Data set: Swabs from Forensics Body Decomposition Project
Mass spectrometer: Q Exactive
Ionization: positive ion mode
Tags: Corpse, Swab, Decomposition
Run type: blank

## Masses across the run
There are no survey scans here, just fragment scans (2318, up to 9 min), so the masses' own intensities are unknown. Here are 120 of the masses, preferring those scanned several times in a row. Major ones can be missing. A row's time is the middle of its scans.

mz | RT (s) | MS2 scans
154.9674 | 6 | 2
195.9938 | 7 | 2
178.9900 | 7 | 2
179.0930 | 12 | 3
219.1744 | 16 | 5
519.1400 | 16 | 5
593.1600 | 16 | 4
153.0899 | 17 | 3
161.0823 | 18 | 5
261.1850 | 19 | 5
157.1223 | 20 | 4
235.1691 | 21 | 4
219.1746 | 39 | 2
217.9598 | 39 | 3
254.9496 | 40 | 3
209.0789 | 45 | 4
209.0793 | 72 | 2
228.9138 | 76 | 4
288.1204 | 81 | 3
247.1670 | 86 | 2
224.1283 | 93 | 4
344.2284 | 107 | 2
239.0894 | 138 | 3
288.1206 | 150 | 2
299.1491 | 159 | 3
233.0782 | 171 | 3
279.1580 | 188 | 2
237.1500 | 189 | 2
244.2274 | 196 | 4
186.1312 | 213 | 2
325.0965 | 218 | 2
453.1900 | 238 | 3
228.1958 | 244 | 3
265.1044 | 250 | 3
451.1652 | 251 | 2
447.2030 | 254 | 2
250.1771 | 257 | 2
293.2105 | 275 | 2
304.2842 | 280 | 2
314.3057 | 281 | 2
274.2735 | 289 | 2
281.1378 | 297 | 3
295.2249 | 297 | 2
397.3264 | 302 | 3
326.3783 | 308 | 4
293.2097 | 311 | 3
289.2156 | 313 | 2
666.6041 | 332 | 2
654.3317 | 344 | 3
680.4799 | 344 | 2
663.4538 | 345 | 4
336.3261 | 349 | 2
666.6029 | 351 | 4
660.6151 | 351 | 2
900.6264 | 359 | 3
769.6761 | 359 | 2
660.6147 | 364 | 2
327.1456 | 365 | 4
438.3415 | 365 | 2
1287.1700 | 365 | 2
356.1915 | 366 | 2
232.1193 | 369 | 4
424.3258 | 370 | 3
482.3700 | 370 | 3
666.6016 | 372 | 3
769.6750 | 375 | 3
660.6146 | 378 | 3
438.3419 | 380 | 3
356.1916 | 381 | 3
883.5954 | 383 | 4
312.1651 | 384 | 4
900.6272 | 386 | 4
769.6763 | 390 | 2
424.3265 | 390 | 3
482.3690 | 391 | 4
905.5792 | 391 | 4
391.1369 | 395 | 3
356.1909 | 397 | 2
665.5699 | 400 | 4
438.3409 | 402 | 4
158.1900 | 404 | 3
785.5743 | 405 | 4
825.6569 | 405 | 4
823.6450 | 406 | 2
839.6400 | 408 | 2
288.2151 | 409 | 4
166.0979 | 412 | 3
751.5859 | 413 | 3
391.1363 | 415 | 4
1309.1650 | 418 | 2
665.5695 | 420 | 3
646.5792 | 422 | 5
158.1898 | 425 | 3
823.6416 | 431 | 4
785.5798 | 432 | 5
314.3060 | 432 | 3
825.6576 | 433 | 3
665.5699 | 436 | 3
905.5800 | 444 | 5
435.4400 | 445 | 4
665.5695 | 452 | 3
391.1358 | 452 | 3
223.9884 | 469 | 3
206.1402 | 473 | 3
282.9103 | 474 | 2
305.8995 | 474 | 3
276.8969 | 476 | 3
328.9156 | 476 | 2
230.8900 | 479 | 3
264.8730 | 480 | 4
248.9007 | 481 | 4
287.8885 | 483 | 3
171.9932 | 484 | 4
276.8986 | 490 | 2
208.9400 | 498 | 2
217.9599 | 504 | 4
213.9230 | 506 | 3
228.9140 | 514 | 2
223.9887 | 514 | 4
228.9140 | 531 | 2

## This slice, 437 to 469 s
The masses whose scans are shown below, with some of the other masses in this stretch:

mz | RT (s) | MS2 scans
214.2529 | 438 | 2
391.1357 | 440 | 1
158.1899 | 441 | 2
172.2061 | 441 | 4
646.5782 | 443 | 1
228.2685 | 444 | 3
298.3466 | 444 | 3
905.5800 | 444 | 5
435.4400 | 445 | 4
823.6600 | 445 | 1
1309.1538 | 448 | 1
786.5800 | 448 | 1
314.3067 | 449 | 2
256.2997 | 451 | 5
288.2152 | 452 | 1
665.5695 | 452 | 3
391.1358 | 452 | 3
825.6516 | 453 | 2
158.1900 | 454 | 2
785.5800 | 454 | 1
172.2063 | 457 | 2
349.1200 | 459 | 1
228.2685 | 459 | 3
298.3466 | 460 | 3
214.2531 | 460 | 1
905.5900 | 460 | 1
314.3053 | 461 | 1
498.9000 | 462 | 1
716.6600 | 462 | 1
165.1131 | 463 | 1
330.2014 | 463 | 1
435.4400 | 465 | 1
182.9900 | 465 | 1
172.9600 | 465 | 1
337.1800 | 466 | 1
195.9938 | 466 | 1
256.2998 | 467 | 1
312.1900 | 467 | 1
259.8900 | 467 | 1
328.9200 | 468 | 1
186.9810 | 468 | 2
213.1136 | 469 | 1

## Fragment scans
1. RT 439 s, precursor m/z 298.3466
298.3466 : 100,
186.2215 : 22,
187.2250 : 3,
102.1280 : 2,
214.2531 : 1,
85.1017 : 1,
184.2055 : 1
Ion formula C20H44N+; adduct and structure open. Class: Organonitrogen compounds.
Fragment ions: 298.3466: precursor; 186.2215: C12H28N+; 102.1280: C6H16N+

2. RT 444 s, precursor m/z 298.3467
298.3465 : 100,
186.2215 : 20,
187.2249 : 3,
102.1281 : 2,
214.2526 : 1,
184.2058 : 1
Ion formula C20H44N+; adduct and structure open. Class: Organonitrogen compounds.
Fragment ions: 298.3465: precursor; 186.2215: C12H28N+; 102.1281: C6H16N+

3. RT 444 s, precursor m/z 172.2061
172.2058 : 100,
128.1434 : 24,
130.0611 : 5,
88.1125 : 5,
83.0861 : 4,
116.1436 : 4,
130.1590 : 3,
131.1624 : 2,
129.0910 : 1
C11H26N+; most likely C11H25N as [M+H]+. No structure assigned. Class: Organonitrogen compounds.
Fragment ions: 172.2058: precursor; 130.1590: C8H20N+ (C3H6 lost); 128.1434: C8H18N+ (C3H8 lost); 116.1436: C7H18N+ (C4H8 lost); 88.1125: C5H14N+ (C6H12 lost); 83.0861: C6H11+

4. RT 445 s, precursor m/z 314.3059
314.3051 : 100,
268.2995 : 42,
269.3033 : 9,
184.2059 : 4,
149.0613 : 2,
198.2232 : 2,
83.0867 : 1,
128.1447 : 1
C19H40NO2+; most likely C19H39NO2 as [M+H]+. No structure assigned. Class: Carboxylic acids and derivatives.
Fragment ions: 314.3051: precursor; 268.2995: C18H38N+ (CH2O2 lost); 198.2232: C13H28N+; 184.2059: C12H26N+

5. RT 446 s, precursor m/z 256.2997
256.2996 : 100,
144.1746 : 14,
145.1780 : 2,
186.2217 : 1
Ion formula C17H38N+; adduct and structure open. Class: Organonitrogen compounds.
Fragment ions: 256.2996: precursor; 186.2217: C12H28N+ (C5H10 lost); 144.1746: C9H22N+

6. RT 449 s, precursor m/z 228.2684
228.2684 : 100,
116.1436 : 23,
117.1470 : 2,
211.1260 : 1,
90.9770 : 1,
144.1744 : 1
Ion formula C15H34N+; adduct and structure open. Class: Organonitrogen compounds.
Fragment ions: 228.2684: precursor; 116.1436: C7H18N+

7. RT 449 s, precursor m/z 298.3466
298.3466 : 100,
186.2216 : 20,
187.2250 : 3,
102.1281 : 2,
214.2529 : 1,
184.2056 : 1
Ion formula C20H44N+; adduct and structure open. Class: Organonitrogen compounds.
Fragment ions: 298.3466: precursor; 186.2216: C12H28N+; 102.1281: C6H16N+

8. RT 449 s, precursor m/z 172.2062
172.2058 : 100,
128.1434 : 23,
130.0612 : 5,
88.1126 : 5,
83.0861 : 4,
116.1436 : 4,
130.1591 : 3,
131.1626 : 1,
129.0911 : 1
C11H26N+; most likely C11H25N as [M+H]+. No structure assigned. Class: Organonitrogen compounds.
Fragment ions: 172.2058: precursor; 130.1591: C8H20N+ (C3H6 lost); 128.1434: C8H18N+ (C3H8 lost); 116.1436: C7H18N+ (C4H8 lost); 88.1126: C5H14N+ (C6H12 lost); 83.0861: C6H11+

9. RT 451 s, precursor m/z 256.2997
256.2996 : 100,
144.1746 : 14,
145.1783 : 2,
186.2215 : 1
Ion formula C17H38N+; adduct and structure open. Class: Organonitrogen compounds.
Fragment ions: 256.2996: precursor; 186.2215: C12H28N+ (C5H10 lost); 144.1746: C9H22N+

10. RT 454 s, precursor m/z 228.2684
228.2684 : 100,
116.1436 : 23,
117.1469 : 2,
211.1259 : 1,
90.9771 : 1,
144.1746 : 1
Ion formula C15H34N+; adduct and structure open. Class: Organonitrogen compounds.
Fragment ions: 228.2684: precursor; 116.1436: C7H18N+

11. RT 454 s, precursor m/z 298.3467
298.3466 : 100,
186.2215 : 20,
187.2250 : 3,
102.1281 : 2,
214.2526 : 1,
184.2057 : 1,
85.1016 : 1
Ion formula C20H44N+; adduct and structure open. Class: Organonitrogen compounds.
Fragment ions: 298.3466: precursor; 186.2215: C12H28N+; 102.1281: C6H16N+

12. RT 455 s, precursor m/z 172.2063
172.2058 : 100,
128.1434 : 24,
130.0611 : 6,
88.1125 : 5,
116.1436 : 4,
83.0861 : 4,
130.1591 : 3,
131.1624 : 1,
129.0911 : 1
C11H26N+; most likely C11H25N as [M+H]+. No structure assigned. Class: Organonitrogen compounds.
Fragment ions: 172.2058: precursor; 130.1591: C8H20N+ (C3H6 lost); 128.1434: C8H18N+ (C3H8 lost); 116.1436: C7H18N+ (C4H8 lost); 88.1125: C5H14N+ (C6H12 lost); 83.0861: C6H11+

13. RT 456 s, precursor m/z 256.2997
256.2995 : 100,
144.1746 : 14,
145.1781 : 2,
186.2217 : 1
Ion formula C17H38N+; adduct and structure open. Class: Organonitrogen compounds.
Fragment ions: 256.2995: precursor; 186.2217: C12H28N+ (C5H10 lost); 144.1746: C9H22N+

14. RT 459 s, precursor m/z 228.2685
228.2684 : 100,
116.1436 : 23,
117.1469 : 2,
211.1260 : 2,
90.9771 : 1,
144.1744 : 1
Ion formula C15H34N+; adduct and structure open. Class: Organonitrogen compounds.
Fragment ions: 228.2684: precursor; 116.1436: C7H18N+

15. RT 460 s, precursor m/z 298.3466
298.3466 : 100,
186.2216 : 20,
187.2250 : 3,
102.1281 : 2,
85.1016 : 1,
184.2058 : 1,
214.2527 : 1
Ion formula C20H44N+; adduct and structure open. Class: Organonitrogen compounds.
Fragment ions: 298.3466: precursor; 186.2216: C12H28N+; 102.1281: C6H16N+

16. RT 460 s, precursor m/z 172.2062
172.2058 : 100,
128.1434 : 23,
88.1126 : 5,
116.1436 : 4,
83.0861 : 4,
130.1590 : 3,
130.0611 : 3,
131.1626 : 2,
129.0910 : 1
C11H26N+; most likely C11H25N as [M+H]+. No structure assigned. Class: Organonitrogen compounds.
Fragment ions: 172.2058: precursor; 130.1590: C8H20N+ (C3H6 lost); 128.1434: C8H18N+ (C3H8 lost); 116.1436: C7H18N+ (C4H8 lost); 88.1126: C5H14N+ (C6H12 lost); 83.0861: C6H11+

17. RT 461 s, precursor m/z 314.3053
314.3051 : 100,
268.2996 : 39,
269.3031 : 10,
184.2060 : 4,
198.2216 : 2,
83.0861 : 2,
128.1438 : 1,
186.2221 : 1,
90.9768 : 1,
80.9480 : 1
C19H40NO2+; most likely C19H39NO2 as [M+H]+. No structure assigned. Class: Carboxylic acids and derivatives.
Fragment ions: 314.3051: precursor; 268.2996: C18H38N+ (CH2O2 lost); 198.2216: C13H28N+; 184.2060: C12H26N+; 83.0861: C6H11+

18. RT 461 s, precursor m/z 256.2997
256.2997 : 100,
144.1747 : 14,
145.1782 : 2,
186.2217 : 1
Ion formula C17H38N+; adduct and structure open. Class: Organonitrogen compounds.
Fragment ions: 256.2997: precursor; 186.2217: C12H28N+ (C5H10 lost); 144.1747: C9H22N+

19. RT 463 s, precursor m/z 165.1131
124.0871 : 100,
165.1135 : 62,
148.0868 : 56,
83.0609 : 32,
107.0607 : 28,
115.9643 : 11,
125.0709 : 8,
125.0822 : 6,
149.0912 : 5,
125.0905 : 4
Ion formula C8H13N4+; adduct and structure open.
Fragment ions: 165.1135: precursor; 148.0868: C8H10N3+ (NH3 lost); 125.0822: C5H9N4+ (C3H4 lost); 124.0871: C6H10N3+ (C2H3N lost); 107.0607: C6H7N2+ (C2H6N2 lost); 83.0609: C4H7N2+ (C4H6N2 lost)

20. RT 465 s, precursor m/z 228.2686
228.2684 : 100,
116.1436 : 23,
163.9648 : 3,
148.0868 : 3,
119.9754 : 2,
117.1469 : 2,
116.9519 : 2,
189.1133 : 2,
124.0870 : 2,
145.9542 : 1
Ion formula C15H34N+; adduct and structure open. Class: Organonitrogen compounds.
Fragment ions: 228.2684: precursor; 116.1436: C7H18N+

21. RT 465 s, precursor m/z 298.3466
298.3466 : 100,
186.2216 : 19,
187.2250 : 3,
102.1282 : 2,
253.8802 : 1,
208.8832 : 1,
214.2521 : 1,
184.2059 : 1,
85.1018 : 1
Ion formula C20H44N+; adduct and structure open. Class: Organonitrogen compounds.
Fragment ions: 298.3466: precursor; 186.2216: C12H28N+; 102.1282: C6H16N+

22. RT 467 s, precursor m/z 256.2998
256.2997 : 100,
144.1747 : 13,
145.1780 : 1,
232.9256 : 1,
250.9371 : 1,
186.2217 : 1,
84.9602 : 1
Ion formula C17H38N+; adduct and structure open. Class: Organonitrogen compounds.
Fragment ions: 256.2997: precursor; 186.2217: C12H28N+ (C5H10 lost); 144.1747: C9H22N+

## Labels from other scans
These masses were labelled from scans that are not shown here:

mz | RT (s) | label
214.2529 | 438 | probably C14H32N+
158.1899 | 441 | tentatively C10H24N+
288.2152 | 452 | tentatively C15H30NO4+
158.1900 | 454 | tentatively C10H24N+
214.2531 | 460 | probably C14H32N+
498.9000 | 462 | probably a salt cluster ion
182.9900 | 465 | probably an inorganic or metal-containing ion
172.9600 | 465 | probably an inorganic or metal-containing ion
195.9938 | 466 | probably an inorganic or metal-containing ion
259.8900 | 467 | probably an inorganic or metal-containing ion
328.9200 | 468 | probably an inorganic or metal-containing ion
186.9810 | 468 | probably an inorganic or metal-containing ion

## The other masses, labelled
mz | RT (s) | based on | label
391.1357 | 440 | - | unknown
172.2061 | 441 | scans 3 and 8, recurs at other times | probably C11H25N [M+H]+ (perhaps background, or a peak's tail)
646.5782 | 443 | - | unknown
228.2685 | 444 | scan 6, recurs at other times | C15H34N+ (perhaps background, or a peak's tail)
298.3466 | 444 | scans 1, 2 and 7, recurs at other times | C20H44N+ (perhaps background, or a peak's tail)
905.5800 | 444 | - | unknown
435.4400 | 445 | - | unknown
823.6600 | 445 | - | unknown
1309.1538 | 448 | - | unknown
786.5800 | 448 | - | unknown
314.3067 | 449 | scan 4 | probably C19H39NO2 [M+H]+
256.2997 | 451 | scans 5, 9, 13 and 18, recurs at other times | C17H38N+ (perhaps background, or a peak's tail)
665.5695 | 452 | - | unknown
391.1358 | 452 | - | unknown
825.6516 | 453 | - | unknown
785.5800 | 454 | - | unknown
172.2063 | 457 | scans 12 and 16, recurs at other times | probably C11H25N [M+H]+ (perhaps background, or a peak's tail)
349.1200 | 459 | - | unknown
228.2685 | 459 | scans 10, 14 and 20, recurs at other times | C15H34N+ (perhaps background, or a peak's tail)
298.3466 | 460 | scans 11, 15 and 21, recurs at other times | C20H44N+ (perhaps background, or a peak's tail)
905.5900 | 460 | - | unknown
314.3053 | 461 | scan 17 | probably C19H39NO2 [M+H]+
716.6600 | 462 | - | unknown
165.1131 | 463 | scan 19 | C8H13N4+
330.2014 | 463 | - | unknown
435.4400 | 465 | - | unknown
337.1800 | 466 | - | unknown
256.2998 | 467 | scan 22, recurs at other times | C17H38N+ (perhaps background, or a peak's tail)
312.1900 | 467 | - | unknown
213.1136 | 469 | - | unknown